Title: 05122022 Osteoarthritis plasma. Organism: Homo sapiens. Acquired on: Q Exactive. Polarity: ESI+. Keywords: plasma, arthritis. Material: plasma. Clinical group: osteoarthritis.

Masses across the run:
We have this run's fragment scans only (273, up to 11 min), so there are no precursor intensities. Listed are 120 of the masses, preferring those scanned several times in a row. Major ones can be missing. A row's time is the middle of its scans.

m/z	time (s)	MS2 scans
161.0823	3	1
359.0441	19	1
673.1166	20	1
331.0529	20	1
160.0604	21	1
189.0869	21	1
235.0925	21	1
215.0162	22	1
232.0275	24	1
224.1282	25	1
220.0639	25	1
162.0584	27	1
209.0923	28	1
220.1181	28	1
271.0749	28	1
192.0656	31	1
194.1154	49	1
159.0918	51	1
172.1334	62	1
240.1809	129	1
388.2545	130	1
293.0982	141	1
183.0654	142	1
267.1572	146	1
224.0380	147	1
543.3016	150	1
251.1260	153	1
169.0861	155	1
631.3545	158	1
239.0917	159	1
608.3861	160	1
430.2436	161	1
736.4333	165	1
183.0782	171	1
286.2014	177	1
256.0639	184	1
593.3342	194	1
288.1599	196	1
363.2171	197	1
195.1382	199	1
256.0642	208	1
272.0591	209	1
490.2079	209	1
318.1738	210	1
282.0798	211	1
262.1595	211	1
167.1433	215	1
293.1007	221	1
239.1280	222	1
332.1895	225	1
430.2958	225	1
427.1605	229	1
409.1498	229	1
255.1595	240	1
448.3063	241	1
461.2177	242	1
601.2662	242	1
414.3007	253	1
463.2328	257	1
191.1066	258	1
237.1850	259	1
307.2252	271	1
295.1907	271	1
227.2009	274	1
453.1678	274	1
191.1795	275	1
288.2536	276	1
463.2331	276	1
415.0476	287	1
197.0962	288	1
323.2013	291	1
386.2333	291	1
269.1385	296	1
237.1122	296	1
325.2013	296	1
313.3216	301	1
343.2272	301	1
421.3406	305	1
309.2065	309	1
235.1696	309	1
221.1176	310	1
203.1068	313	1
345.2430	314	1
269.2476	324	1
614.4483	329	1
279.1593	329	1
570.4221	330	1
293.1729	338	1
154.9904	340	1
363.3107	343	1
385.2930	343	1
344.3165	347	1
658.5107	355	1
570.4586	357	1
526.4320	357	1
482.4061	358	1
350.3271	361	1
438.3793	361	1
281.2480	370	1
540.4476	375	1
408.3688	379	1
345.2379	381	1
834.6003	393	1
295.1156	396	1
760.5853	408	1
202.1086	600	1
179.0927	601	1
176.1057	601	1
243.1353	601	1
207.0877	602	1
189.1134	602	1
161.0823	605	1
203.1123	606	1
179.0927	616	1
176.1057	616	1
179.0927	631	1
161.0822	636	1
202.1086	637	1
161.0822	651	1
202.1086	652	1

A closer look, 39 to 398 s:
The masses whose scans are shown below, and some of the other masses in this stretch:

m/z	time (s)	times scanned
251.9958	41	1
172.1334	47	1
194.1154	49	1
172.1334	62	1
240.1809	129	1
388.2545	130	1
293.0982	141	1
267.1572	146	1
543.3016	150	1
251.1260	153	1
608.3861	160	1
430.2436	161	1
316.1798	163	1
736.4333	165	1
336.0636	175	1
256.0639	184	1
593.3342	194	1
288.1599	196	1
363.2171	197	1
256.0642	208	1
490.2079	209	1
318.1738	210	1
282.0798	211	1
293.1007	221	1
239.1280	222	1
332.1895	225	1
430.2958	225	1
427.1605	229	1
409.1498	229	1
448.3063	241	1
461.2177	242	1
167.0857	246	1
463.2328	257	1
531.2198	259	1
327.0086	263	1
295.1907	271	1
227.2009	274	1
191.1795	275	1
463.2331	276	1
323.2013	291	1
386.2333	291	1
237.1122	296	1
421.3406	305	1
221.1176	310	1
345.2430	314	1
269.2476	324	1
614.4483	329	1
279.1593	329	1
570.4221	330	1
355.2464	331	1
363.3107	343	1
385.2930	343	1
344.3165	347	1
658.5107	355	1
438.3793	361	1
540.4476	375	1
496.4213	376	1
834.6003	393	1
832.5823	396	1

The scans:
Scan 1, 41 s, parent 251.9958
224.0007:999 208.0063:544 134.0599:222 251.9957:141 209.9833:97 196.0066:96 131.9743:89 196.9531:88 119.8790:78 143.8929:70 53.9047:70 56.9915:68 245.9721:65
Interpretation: Mass differences fit CO to 224.0007, CO2 to 208.0063.

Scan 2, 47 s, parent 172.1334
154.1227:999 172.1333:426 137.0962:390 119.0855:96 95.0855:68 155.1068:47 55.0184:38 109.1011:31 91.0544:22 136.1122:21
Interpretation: [M+H]+, C9H17NO2, NCC1(CC(=O)O)CCCCC1, gabapentin [level 2]. (Carboxylic acids and derivatives).
Fragment ions: 55.0184 = C3H3O+ (C6H15NO lost); 91.0544 = C7H7+; 95.0855 = C7H11+ (C2H7NO2 lost); 109.1011 = C8H13+ (CH5NO2 lost); 119.0855 = C9H11+ (2 H2O + NH3 lost); 136.1122 = C9H14N+ (2 H2O lost); 137.0962 = C9H13O+ (H2O + NH3 lost); 154.1227 = C9H16NO+ (H2O lost); 155.1068 = C9H15O2+ (NH3 lost); 172.1333 = C9H18NO2+ (precursor)

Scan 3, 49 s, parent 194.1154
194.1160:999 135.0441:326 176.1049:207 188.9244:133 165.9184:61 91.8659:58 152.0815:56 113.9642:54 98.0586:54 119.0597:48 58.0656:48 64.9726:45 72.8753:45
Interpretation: Appears at about the same time as scan 2, and together they fit one molecule, C9H17NO2, as [M+H]+ there and [M+Na]+ here. The ion is then C9H17NNaO2+.

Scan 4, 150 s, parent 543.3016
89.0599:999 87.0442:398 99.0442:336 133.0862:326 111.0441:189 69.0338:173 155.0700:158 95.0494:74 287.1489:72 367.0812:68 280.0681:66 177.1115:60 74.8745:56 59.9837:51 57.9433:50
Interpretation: Likely formula C24H46O13 ([M+H]+, ion C24H47O13+). (p = 0.89).
Fragment ions: 69.0338 = C4H5O+; 87.0442 = C4H7O2+; 89.0599 = C4H9O2+; 95.0494 = C6H7O+; 99.0442 = C5H7O2+; 111.0441 = C6H7O2+; 133.0862 = C6H13O3+; 155.0700 = C8H11O3+; 177.1115 = C8H17O4+; 287.1489 = C14H23O6+
Candidates for C24H46O13 [M+H]+, with the chance of each: OCCOCCOCCOCCOCCOC1COC2C(OCCOCCOCCOCCO)COC12 (in silico) (9%); O=C(O)CCCCC(=O)OCCOCCOCCOCCOCCOCCOCCOCCOCCO (4%); not listed (87%)

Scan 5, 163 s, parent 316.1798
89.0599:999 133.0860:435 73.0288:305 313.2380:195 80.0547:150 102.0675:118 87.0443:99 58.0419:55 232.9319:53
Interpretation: Low-mass fragments fit 89.0599 C4H9O2+, 87.0443 C4H7O2+, 73.0288 C3H5O2+.

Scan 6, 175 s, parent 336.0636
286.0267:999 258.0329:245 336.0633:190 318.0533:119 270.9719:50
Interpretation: [M+H]+ of C16H14ClNO5; a weak lead is COC(=O)c1c(C)nc(CO)c(C(=O)O)c1-c1ccccc1Cl or something close to it. (p = 0.51).
Fragment ions: 258.0329 = C14H9ClNO2+ (C2H6O3 lost); 286.0267 = C15H9ClNO3+; 318.0533 = C16H13ClNO4+ (H2O lost); 336.0633 = C16H15ClNO5+ (precursor)
Candidates for C16H14ClNO5 [M+H]+, with the chance of each: COC(=O)c1c(C)nc(CO)c(C(=O)O)c1-c1ccccc1Cl (41%); not listed (59%)

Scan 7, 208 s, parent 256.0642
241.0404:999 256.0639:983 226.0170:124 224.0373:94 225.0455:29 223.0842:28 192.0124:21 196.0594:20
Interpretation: Ranked ion formulas (unconfirmed): C11H14NO4S+ 0.89. If right, neutral C11H13NO4S, [M+H]+. Under C11H14NO4S+: assigned product ions: 226.0170 C9H8NO4S+, 224.0373 C10H10NO3S+.

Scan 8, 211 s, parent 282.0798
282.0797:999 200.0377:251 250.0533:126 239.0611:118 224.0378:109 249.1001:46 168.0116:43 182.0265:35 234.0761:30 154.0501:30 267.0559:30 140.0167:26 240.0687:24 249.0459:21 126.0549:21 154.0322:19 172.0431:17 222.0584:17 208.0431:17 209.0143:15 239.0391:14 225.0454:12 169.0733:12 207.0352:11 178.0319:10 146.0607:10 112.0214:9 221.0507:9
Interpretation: Mass differences fit CH4O to 250.0533, CH4S to 234.0761. Ranked ion formulas (unconfirmed): C13H16NO4S+ 0.87. If right, neutral C13H15NO4S, [M+H]+. Under C13H16NO4S+: fragments: 250.0533 C12H12NO3S+, 240.0687 C11H14NO3S+, 234.0761 C12H12NO4+, 224.0378 C10H10NO3S+, 222.0584 C11H12NO2S+, 208.0431 C10H10NO2S+, 200.0377 C8H10NO3S+, 182.0265 C8H8NO2S+, 178.0319 C9H8NOS+, 172.0431 C7H10NO2S+, 168.0116 C7H6NO2S+, 154.0501 C7H8NO3+, 154.0322 C7H8NOS+, 140.0167 C6H6NOS+, 126.0549 C6H8NO2+.

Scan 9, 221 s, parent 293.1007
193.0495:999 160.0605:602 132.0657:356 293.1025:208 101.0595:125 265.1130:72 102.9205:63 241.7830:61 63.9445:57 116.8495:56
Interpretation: Best ion formula, uncertain: C10H17N2O8+. (p = 0.80).
Fragment ions: 101.0595 = C5H9O2+ (C5H8N2O6 lost); 132.0657 = C5H10NO3+ (C5H7NO5 lost); 160.0605 = C6H10NO4+ (C4H7NO4 lost)

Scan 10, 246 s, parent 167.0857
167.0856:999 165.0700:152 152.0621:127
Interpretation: Ion formula C13H11+; adduct and structure open.

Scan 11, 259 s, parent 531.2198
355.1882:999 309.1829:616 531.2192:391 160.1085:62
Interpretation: Best ion formula, uncertain: C26H36NaO10+. (p = 0.72).
Fragment ions: 309.1829 = C19H26NaO2+; 355.1882 = C20H28NaO4+ (C6H8O6 lost); 531.2192 = C26H36NaO10+ (precursor)

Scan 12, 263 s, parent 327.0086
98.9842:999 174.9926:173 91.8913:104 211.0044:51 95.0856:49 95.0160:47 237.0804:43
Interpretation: Best ion formula, uncertain: C9H19Cl3O4P+. (p = 0.74). Likely class: Organic phosphoric acids and derivatives.
Fragment ions: 95.0856 = C7H11+

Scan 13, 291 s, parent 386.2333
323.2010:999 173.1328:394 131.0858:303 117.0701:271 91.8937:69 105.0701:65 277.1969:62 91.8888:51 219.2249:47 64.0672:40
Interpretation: Tentatively CC(C(=O)O)c1ccc(CCCCCc2ccc(C(C)C(=O)O)cc2)cc1 (C23H28O4, [M+NH4]+). (p = 0.52).
Fragment ions: 105.0701 = C8H9+; 117.0701 = C9H9+; 131.0858 = C10H11+; 173.1328 = C13H17+; 323.2010 = C22H27O2+ (CH5NO2 lost)
Candidates for C23H28O4 [M+NH4]+, with the chance of each: CC(C(=O)O)c1ccc(CCCCCc2ccc(C(C)C(=O)O)cc2)cc1 (52%); 2-[4-[7-[4-(carboxymethyl)phenyl]heptyl]phenyl]acetic acid, O=C(O)Cc1ccc(CCCCCCCc2ccc(CC(=O)O)cc2)cc1 (9%); CC(C(=O)O)c1ccc(CC(C)(C)Cc2ccc(C(C)C(=O)O)cc2)cc1 (5%); not listed (34%)

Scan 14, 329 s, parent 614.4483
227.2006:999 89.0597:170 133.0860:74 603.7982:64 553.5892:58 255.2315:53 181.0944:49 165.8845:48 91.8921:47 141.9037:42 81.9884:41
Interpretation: [M+NH4]+ of C30H60O11; probably CCCCCCCCCCCC(=O)OCCOCCOCCOCCOCCOCCOCCOCCOCCO or a near isomer. (p = 0.70). Likely class: Fatty Acyls.
Fragment ions: 89.0597 = C4H9O2+; 133.0860 = C6H13O3+; 227.2006 = C14H27O2+; 255.2315 = C16H31O2+

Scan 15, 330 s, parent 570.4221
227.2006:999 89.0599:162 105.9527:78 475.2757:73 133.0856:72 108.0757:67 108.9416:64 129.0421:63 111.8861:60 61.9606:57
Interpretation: [M+NH4]+ of C28H56O10; probably CCCCCCCCCCCC(=O)OCCOCCOCCOCCOCCOCCOCCOCCO or a near isomer. (p = 0.73). Likely class: Fatty Acyls.
Fragment ions: 89.0599 = C4H9O2+; 133.0856 = C6H13O3+; 227.2006 = C14H27O2+

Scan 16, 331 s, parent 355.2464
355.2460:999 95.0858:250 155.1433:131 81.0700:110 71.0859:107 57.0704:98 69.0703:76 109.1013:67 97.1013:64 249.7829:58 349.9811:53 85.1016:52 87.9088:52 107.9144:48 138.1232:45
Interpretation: Low-mass fragments fit 155.1433 C10H19O+, 109.1013 C8H13+, 97.1013 C7H13+, 95.0858 C7H11+, 85.1016 C6H13+, 81.0700 C6H9+, 71.0859 C5H11+, 69.0703 C5H9+.

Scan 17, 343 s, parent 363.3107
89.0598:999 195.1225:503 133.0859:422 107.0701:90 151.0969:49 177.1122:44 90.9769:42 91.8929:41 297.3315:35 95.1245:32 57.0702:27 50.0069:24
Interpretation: [M+H]+ of C20H42O5; a weak lead is 3,6,9,12-Tetraoxatetracosan-1-ol, CCCCCCCCCCCCOCCOCCOCCOCCO or something close to it. (p = 0.50). Likely class: Organooxygen compounds.
Fragment ions: 107.0701 = C4H11O3+; 151.0969 = C6H15O4+; 195.1225 = C8H19O5+ (C12H24 lost)

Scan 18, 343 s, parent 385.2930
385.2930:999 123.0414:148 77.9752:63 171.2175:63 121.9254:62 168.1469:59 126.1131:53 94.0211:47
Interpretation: Comes out with scan 17, and the two masses fit one molecule, C20H42O5, as [M+H]+ there and [M+Na]+ here. The ion is then C20H42NaO5+.

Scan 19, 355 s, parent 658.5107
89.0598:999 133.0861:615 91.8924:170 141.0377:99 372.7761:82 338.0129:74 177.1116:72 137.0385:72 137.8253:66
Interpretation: Likely formula C33H68O11 ([M+NH4]+, ion C33H72NO11+). (p = 0.75). Likely class: Organooxygen compounds.
Fragment ions: 89.0598 = C4H9O2+; 133.0861 = C6H13O3+; 177.1116 = C8H17O4+
Candidates for C33H68O11 [M+NH4]+, with the chance of each: C13-Alcohol-10-ethoxylate, CCCCCCCCCCCCCOCCOCCOCCOCCOCCOCCOCCOCCOCCOCCO (22%); CCCCCCCCCCCC(C)OCCOCCOCCOCCOCCOCCOCCOCCOCCOCCO (20%); CC(C)CCCCCCCCCCOCCOCCOCCOCCOCCOCCOCCOCCOCCOCCO (5%); not listed (53%)

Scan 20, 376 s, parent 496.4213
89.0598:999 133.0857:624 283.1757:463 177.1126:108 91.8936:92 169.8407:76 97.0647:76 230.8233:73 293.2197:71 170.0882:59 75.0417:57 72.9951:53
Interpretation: Likely formula C26H54O7 ([M+NH4]+, ion C26H58NO7+). (p = 0.89).
Fragment ions: 97.0647 = C6H9O+; 283.1757 = C12H27O7+

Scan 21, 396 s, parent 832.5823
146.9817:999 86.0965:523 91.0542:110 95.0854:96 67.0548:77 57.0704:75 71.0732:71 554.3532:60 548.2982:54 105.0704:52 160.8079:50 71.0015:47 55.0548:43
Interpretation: Likely formula C46H84NO8P ([M+Na]+, ion C46H84NNaO8P+). (p = 0.80). Likely class: Glycerophospholipids.
Fragment ions: 55.0548 = C4H7+; 57.0704 = C4H9+; 67.0548 = C5H7+; 86.0965 = C5H12N+; 91.0542 = C7H7+; 95.0854 = C7H11+; 105.0704 = C8H9+; 146.9817 = C2H5NaO4P+

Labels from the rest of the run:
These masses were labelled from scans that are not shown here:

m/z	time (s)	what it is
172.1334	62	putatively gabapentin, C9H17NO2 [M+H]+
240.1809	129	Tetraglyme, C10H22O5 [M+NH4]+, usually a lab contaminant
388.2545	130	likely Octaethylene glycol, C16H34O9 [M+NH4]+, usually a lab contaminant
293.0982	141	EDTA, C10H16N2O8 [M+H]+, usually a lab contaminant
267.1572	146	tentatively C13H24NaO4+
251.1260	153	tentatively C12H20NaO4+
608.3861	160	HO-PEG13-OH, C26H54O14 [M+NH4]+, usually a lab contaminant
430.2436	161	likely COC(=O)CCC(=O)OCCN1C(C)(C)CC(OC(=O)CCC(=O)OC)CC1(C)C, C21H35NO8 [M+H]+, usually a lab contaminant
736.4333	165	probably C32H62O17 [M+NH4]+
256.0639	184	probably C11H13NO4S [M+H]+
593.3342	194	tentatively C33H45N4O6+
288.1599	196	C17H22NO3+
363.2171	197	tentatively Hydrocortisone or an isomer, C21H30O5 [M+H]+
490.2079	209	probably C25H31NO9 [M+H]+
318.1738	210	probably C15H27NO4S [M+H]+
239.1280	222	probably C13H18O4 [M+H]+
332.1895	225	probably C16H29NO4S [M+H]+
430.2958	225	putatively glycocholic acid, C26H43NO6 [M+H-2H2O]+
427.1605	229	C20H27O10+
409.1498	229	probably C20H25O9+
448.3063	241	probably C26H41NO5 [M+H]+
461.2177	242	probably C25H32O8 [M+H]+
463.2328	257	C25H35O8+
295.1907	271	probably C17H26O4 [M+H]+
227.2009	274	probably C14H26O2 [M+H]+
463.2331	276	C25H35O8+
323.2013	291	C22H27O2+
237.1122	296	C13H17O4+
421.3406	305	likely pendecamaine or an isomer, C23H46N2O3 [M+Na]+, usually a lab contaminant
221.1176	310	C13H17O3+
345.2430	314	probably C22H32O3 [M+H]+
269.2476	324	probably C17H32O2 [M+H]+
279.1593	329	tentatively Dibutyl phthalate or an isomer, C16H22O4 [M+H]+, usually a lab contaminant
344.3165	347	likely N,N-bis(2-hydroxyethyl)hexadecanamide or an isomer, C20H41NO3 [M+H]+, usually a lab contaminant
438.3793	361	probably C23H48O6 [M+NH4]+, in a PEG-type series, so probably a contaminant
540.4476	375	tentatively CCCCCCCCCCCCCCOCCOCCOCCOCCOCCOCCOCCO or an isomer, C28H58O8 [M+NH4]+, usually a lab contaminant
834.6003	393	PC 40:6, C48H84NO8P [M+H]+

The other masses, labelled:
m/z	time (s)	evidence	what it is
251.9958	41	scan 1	unknown
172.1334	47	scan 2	putatively gabapentin, C9H17NO2 [M+H]+
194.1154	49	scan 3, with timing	probably [M+Na]+ of the molecule that gives 172.1334 (putatively gabapentin)
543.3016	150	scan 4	probably C24H46O13 [M+H]+
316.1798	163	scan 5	unknown
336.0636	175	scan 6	tentatively COC(=O)c1c(C)nc(CO)c(C(=O)O)c1-c1ccccc1Cl or an isomer, C16H14ClNO5 [M+H]+
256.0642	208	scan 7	unknown
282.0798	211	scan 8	unknown
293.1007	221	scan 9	tentatively C10H17N2O8+
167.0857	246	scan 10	probably C13H11+
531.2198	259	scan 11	tentatively C26H36NaO10+
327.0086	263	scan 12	tentatively C9H19Cl3O4P+
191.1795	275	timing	probably [M+H-2H2O]+ of the molecule that gives 227.2009 (C14H26O2)
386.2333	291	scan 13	tentatively CC(C(=O)O)c1ccc(CCCCCc2ccc(C(C)C(=O)O)cc2)cc1, C23H28O4 [M+NH4]+
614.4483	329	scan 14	likely CCCCCCCCCCCC(=O)OCCOCCOCCOCCOCCOCCOCCOCCOCCO or an isomer, C30H60O11 [M+NH4]+, usually a lab contaminant
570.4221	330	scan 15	likely CCCCCCCCCCCC(=O)OCCOCCOCCOCCOCCOCCOCCOCCO or an isomer, C28H56O10 [M+NH4]+, usually a lab contaminant
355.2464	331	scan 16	unknown
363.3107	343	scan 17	tentatively 3,6,9,12-Tetraoxatetracosan-1-ol or an isomer, C20H42O5 [M+H]+, usually a lab contaminant
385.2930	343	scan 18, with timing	probably [M+Na]+ of the molecule that gives 363.3107 (tentatively 3,6,9,12-Tetraoxatetracosan-1-ol or an isomer), usually a lab contaminant
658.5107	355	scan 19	probably C33H68O11 [M+NH4]+
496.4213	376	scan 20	probably C26H54O7 [M+NH4]+
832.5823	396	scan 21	probably C46H84NO8P [M+Na]+

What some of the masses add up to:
- At 47 s, 2 masses probably come from one molecule, putatively gabapentin (C9H17NO2): 172.1334 [M+H]+ and 194.1154 [M+Na]+.
- At 274 s, 2 masses probably come from one molecule, C14H26O2: 227.2009 [M+H]+ and 191.1795 [M+H-2H2O]+.
- At 343 s, 2 masses probably come from one molecule, tentatively 3,6,9,12-Tetraoxatetracosan-1-ol or an isomer (C20H42O5), usually a lab contaminant: 363.3107 [M+H]+ and 385.2930 [M+Na]+.